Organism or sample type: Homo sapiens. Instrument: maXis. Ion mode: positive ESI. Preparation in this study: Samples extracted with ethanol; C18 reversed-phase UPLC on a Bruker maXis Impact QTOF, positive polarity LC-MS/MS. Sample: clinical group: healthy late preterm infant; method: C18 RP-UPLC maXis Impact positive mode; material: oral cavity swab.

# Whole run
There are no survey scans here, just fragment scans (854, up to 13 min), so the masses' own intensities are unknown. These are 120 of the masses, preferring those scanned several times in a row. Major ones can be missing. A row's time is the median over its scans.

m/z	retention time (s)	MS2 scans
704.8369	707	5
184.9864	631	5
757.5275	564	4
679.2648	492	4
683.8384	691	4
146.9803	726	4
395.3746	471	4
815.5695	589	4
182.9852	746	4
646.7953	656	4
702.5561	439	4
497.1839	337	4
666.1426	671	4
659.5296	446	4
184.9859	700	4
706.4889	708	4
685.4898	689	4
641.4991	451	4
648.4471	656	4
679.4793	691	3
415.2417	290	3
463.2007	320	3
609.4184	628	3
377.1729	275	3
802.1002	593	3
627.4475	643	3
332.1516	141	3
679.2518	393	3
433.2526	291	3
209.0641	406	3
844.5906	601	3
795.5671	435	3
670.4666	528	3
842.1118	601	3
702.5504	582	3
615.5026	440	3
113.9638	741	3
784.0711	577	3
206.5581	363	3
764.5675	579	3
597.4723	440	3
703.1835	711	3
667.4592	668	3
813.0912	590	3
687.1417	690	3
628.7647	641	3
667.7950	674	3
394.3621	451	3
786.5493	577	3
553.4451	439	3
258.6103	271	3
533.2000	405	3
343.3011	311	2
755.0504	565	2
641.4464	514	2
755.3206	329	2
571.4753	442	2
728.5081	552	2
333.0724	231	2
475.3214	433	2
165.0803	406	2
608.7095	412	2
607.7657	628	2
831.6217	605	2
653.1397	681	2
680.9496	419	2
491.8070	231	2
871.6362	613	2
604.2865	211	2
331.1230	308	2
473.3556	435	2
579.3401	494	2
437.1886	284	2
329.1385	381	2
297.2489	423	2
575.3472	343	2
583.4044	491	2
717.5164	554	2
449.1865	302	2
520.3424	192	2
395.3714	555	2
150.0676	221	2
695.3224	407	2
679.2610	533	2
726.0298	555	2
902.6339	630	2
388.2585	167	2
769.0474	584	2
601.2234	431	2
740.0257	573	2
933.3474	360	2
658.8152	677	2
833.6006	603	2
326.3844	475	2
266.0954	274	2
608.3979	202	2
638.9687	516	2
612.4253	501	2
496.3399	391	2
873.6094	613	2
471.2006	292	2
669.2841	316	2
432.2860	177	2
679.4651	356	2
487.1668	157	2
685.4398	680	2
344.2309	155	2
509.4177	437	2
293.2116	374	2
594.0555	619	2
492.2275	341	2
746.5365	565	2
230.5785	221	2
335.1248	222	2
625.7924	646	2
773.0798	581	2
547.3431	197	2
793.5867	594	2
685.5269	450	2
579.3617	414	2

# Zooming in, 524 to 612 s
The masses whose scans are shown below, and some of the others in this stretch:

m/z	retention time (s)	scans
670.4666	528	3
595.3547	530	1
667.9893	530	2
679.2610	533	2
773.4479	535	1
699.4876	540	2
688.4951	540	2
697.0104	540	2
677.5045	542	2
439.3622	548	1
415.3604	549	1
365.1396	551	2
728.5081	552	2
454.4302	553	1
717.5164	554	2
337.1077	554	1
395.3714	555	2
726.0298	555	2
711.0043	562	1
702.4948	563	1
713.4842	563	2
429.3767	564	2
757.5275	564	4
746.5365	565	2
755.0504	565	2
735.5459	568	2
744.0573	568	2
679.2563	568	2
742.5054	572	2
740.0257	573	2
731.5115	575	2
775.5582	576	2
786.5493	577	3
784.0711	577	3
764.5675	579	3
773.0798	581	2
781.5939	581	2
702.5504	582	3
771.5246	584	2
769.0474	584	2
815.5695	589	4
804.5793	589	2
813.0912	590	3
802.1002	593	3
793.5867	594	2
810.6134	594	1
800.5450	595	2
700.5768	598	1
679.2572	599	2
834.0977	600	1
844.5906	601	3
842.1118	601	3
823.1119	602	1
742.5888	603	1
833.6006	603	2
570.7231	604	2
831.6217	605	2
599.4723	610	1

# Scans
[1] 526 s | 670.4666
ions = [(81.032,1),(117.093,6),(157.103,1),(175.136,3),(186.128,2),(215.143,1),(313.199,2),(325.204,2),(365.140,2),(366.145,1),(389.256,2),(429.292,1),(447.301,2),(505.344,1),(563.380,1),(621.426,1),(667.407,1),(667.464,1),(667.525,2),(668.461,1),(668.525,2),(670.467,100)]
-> Ranked ion formulas (unconfirmed): C40H64NO7+ 0.11. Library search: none.

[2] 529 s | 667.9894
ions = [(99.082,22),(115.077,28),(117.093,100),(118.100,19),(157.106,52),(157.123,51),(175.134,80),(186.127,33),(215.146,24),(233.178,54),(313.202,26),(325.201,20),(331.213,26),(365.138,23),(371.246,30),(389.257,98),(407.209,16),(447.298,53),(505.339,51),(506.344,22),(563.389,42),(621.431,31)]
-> Fragments with one fitting formula: 117.093 C6H13O2+, 99.082 C6H11O+. No confident formula. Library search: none.

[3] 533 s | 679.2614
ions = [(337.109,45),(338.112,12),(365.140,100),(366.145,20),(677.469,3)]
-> Ranked ion formulas (unconfirmed): C33H43O15+ 0.44. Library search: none.

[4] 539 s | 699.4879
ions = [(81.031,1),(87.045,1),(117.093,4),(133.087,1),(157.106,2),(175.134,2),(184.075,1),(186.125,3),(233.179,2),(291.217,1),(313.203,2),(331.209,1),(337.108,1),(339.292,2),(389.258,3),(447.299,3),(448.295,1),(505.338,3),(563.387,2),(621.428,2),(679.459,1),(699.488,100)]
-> Fragments with one fitting formula: 87.045 C4H7O2+. No confident formula. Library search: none.

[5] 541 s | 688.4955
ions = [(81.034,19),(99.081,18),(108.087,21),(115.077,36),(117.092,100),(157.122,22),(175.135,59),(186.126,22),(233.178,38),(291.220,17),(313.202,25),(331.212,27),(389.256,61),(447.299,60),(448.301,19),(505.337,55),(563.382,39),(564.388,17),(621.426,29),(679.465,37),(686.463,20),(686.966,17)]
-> Ion formula probably C37H70NO10+. This ion alone may not settle the call.
Peak assignments:
  m/z 81.034 C5H5O+
  m/z 99.081 C6H11O+
  m/z 115.077 C6H11O2+
  m/z 117.092 C6H13O2+
  m/z 157.122 C9H17O2+
  m/z 175.135 C9H19O3+
  m/z 313.202 C17H29O5+
  m/z 331.212 C17H31O6+
  m/z 389.256 C20H37O7+
  m/z 447.299 C23H43O8+
  m/z 505.337 C26H49O9+
  m/z 563.382 C29H55O10+

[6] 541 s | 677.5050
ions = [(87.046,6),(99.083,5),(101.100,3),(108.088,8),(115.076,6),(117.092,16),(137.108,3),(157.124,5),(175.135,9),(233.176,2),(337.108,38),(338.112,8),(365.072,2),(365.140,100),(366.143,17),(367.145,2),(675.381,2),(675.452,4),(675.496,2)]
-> Ion formula probably C37H70N2NaO7+. A better scan would help confirm this.

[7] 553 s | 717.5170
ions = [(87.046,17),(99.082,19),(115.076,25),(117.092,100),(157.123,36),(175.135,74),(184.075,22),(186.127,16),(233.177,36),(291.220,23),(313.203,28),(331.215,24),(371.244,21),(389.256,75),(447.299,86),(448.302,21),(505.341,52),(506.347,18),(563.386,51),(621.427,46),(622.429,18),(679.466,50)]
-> Ranked ion formulas (unconfirmed): C39H73O11+ 0.17. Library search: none.

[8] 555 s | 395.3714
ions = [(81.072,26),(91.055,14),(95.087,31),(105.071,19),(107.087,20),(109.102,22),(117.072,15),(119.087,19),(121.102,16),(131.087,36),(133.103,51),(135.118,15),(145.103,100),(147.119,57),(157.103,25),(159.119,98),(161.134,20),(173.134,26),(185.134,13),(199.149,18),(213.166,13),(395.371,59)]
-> Ion formula probably C29H47+. A better scan would help confirm this.
Peak assignments:
  m/z 81.072 C6H9+
  m/z 91.055 C7H7+
  m/z 95.087 C7H11+
  m/z 105.071 C8H9+
  m/z 107.087 C8H11+
  m/z 109.102 C8H13+
  m/z 117.072 C9H9+
  m/z 119.087 C9H11+
  m/z 121.102 C9H13+
  m/z 131.087 C10H11+
  m/z 133.103 C10H13+
  m/z 135.118 C10H15+
  m/z 145.103 C11H13+
  m/z 147.119 C11H15+
  m/z 157.103 C12H13+
  m/z 159.119 C12H15+
  m/z 161.134 C12H17+
  m/z 173.134 C13H17+
  m/z 185.134 C14H17+
  m/z 199.149 C15H19+
  m/z 213.166 C16H21+
  m/z 395.371 precursor
Possible structures (probability):
  Ikshusterol, CCC(CCC(C)C1CCC2C3C(O)C=C4CC(O)CCC4(C)C3CCC12C)C(C)C as [M+H-2H2O]+: 0.15
  Stigmast-4-ene-3,6-diol, CCC(CCC(C)C1CCC2C3CC(O)C4=CC(O)CCC4(C)C3CCC12C)C(C)C as [M+H-2H2O]+: 0.04
  CCC(CCC(C)C1CCC2C3C=CC4=CC=CCC4(C)C3CCC12C)C(C)C as [M+H]+: 0.03
  something else: 0.78

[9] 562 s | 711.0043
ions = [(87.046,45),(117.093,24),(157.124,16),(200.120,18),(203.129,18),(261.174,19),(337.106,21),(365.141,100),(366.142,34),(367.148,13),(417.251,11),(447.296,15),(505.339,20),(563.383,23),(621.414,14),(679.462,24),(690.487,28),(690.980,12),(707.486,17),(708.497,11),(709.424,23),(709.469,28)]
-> Fragments with one fitting formula: 117.093 C6H13O2+, 87.046 C4H7O2+. No confident formula. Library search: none.

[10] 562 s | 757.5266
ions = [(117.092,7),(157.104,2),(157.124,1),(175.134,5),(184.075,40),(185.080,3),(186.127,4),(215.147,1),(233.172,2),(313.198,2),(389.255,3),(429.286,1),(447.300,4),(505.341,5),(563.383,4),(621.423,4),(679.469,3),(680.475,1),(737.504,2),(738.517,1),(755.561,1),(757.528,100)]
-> Ion formula probably C42H75N2NaO6P+. This ion alone may not settle the call.
Peak assignments:
  m/z 117.092 C6H13O2+
  m/z 757.528 precursor

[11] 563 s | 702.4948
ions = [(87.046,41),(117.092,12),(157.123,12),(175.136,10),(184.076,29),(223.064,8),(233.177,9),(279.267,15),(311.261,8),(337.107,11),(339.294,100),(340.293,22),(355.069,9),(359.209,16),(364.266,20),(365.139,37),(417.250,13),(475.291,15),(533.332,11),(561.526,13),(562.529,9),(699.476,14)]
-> Fragments with one fitting formula: 87.046 C4H7O2+. No confident formula. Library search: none.

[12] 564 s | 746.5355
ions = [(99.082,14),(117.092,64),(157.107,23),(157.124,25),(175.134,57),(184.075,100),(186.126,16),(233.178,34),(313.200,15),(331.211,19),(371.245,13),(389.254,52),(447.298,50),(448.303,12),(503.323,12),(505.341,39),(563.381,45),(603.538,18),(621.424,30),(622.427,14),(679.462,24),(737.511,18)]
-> Ranked ion formulas (unconfirmed): C47H72NO6+ 0.09. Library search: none.

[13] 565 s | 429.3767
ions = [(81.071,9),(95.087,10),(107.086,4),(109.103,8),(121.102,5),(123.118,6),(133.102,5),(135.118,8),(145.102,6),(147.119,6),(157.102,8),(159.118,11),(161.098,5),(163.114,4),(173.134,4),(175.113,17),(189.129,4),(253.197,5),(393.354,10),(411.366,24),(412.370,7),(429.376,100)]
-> [M+H]+ of C29H48O2; a weak lead is CCC(CCC(C)C1CCC2C3C(=O)C=C4CC(O)CCC4(C)C3CCC12C)C(C)C or something close to it. Likely class: Steroids and steroid derivatives.
Peak assignments:
  m/z 81.071 C6H9+
  m/z 95.087 C7H11+
  m/z 107.086 C8H11+
  m/z 109.103 C8H13+
  m/z 121.102 C9H13+
  m/z 123.118 C9H15+
  m/z 133.102 C10H13+
  m/z 135.118 C10H15+
  m/z 145.102 C11H13+
  m/z 147.119 C11H15+
  m/z 157.102 C12H13+
  m/z 159.118 C12H15+
  m/z 161.098 C11H13O+
  m/z 163.114 C11H15O+
  m/z 173.134 C13H17+
  m/z 175.113 C12H15O+
  m/z 189.129 C13H17O+
  m/z 393.354 C29H45+ loss of 2 H2O
  m/z 411.366 C29H47O+ loss of H2O
  m/z 429.376 precursor
Possible structures for C29H48O2 [M+H]+ (probability):
  CCC(CCC(C)C1CCC2C3C(=O)C=C4CC(O)CCC4(C)C3CCC12C)C(C)C: 0.24
  6alpha-hydroxystigmast-4-en-3-one, CCC(CCC(C)C1CCC2C3CC(O)C4=CC(=O)CCC4(C)C3CCC12C)C(C)C: 0.10
  CCC(CCC(C)C1CCC2C3C(C=O)=C4CC(O)CCC4(C)C3CCC12C)C(C)C: 0.05
  something else: 0.61

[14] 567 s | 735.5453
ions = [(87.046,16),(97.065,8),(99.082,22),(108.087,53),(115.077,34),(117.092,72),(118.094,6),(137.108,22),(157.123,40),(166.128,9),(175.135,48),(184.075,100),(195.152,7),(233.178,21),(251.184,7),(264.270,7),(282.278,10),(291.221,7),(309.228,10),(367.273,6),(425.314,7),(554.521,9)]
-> Ion formula probably C42H76N2O6P+. A better scan would help confirm this.
Peak assignments:
  m/z 97.065 C6H9O+
  m/z 99.082 C6H11O+
  m/z 115.077 C6H11O2+
  m/z 117.092 C6H13O2+
  m/z 157.123 C9H17O2+
  m/z 264.270 C18H34N+
  m/z 282.278 C18H36NO+

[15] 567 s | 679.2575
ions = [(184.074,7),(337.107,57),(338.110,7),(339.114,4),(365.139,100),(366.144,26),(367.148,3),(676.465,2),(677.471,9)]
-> Ranked ion formulas (unconfirmed): C33H43O15+ 0.23; C40H39O10+ 0.08. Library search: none.

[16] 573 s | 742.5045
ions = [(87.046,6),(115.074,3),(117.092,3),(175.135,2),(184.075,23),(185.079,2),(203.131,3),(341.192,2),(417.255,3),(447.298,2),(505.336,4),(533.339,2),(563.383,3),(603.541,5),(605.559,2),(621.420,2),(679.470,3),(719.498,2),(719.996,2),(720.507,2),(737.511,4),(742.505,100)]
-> Fragments with one fitting formula: 87.046 C4H7O2+. No confident formula. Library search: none.

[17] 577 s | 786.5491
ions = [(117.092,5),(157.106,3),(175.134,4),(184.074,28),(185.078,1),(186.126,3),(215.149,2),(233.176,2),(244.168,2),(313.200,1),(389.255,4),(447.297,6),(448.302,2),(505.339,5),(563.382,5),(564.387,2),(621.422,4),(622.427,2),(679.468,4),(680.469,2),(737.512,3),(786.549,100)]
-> Ion formula probably C44H78NNaO7P+. This ion alone may not settle the call.
Peak assignments:
  m/z 117.092 C6H13O2+
  m/z 175.134 C9H19O3+
  m/z 186.126 C11H17NNa+
  m/z 233.176 C12H25O4+
  m/z 786.549 precursor

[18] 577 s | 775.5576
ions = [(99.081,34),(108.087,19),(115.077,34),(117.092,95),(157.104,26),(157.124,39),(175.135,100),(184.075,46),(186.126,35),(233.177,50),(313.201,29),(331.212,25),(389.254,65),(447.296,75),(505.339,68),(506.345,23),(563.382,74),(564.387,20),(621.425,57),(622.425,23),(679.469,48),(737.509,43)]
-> No confident formula. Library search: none.

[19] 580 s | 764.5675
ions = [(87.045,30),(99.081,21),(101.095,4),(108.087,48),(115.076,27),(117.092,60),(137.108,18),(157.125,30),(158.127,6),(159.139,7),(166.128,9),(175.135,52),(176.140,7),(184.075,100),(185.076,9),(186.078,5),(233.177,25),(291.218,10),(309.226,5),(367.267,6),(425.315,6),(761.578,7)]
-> A weak lead: PC O-36:6, C44H78NO7P, [M+H]+. A better scan would help confirm this.
Peak assignments:
  m/z 87.045 C4H7O2+
  m/z 99.081 C6H11O+
  m/z 101.095 C6H13O+
  m/z 115.076 C6H11O2+
  m/z 117.092 C6H13O2+
  m/z 157.125 C9H17O2+
  m/z 159.139 C9H19O2+
  m/z 175.135 C9H19O3+
  m/z 233.177 C12H25O4+

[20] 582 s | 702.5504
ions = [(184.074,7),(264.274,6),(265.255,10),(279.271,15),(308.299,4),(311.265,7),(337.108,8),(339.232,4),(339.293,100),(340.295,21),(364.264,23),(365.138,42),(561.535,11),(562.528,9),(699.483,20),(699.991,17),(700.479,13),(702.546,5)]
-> Ion formula probably C39H77NO7P+. Likely class: Glycerophospholipids. A better scan would help confirm this.
Peak assignments:
  m/z 184.074 C5H15NO4P+
  m/z 265.255 C18H33O+
  m/z 279.271 C19H35O+
  m/z 561.535 C34H74O3P+
  m/z 562.528 C33H73NO3P+
  m/z 702.546 precursor

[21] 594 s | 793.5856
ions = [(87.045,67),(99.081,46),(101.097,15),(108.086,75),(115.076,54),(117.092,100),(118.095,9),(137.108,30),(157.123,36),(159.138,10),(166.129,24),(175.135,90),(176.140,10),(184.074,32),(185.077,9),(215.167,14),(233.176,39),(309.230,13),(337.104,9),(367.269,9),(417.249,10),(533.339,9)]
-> Fragments with one fitting formula: 137.108 C8H13N2+, 87.045 C4H7O2+. No confident formula. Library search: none.

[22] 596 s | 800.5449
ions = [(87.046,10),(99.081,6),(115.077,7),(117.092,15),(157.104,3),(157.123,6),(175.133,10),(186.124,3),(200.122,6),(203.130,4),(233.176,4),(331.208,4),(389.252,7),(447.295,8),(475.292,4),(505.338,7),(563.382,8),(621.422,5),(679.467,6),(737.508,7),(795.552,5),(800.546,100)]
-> Fragments with one fitting formula: 87.046 C4H7O2+. No confident formula. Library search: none.

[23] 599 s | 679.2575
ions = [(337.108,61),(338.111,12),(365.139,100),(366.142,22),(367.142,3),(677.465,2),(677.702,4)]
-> Ranked ion formulas (unconfirmed): C33H43O15+ 0.33. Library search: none.

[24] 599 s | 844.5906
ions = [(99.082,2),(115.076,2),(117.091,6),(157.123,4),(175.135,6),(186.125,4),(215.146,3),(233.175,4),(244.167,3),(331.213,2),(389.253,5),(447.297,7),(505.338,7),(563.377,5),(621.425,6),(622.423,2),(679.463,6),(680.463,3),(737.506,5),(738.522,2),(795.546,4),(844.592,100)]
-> Fragments with one fitting formula: 99.082 C6H11O+. No confident formula. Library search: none.

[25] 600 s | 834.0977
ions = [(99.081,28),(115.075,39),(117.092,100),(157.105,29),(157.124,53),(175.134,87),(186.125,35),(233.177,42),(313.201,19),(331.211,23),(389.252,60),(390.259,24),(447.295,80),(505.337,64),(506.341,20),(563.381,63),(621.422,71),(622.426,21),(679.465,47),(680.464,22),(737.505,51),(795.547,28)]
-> No confident formula. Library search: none.

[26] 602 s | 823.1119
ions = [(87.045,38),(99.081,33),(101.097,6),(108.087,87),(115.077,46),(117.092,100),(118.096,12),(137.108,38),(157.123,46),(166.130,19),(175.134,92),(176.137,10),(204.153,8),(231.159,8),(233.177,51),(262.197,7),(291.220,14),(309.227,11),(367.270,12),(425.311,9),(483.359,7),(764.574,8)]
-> Fragments with one fitting formula: 137.108 C8H13N2+, 115.077 C6H11O2+, 87.045 C4H7O2+. No confident formula. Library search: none.

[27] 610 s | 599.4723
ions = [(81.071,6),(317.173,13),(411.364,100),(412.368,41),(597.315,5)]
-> C38H63O5+; most likely C38H62O5 as [M+H]+. No structure assigned.
Peak assignments:
  m/z 81.071 C6H9+
  m/z 317.173 C19H25O4+
  m/z 411.364 C29H47O+
Possible structures for C38H62O5 [M+H]+ (probability):
  CCC(CCC(C)C1CCC2C3C(=O)C=C4CC(OC(=O)CCCCCCCC(=O)O)CCC4(C)C3CCC12C)C(C)C (in silico): 0.15
  something else: 0.85

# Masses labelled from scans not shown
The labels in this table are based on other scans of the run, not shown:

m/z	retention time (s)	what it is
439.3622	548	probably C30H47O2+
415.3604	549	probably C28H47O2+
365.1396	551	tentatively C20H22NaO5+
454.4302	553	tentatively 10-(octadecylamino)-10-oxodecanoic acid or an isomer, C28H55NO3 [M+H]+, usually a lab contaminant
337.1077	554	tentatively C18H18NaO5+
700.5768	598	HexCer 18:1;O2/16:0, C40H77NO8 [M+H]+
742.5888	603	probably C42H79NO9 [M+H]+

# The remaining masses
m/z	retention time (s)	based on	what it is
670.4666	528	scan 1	unassigned
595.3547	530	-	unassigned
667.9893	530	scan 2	unassigned
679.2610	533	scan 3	unassigned
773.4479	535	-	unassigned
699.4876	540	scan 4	unassigned
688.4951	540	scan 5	tentatively C37H70NO10+
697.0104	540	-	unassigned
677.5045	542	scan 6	tentatively C37H70N2NaO7+
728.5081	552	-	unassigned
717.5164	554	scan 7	unassigned
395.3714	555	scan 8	tentatively C29H47+
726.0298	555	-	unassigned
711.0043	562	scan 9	unassigned
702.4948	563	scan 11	unassigned
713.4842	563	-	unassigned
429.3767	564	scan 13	tentatively CCC(CCC(C)C1CCC2C3C(=O)C=C4CC(O)CCC4(C)C3CCC12C)C(C)C or an isomer, C29H48O2 [M+H]+
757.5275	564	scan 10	tentatively C42H75N2NaO6P+
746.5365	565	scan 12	unassigned
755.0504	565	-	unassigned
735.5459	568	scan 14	tentatively C42H76N2O6P+
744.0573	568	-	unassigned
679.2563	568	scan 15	unassigned
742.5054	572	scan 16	unassigned
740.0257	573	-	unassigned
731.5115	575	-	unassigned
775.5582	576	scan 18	unassigned
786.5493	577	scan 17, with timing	probably [M+Na]+ of the molecule that gives 764.5675 (tentatively PC O-36:6)
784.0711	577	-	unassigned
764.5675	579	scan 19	tentatively PC O-36:6, C44H78NO7P [M+H]+
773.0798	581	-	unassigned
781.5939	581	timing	probably [M+NH4]+ of the molecule that gives 764.5675 (tentatively PC O-36:6)
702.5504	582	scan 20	tentatively C39H77NO7P+
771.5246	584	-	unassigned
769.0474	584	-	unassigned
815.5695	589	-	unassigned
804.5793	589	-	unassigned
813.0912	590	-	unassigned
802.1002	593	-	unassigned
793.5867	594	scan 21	unassigned
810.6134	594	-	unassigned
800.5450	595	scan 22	unassigned
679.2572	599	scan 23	unassigned
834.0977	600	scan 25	unassigned
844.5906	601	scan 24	unassigned
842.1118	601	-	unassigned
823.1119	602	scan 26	unassigned
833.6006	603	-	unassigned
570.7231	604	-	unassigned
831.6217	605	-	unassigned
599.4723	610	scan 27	probably C38H62O5 [M+H]+

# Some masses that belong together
- At 579 s, 3 masses probably come from one molecule, tentatively PC O-36:6 (C44H78NO7P): 764.5675 [M+H]+, 786.5493 [M+Na]+ and 781.5939 [M+NH4]+.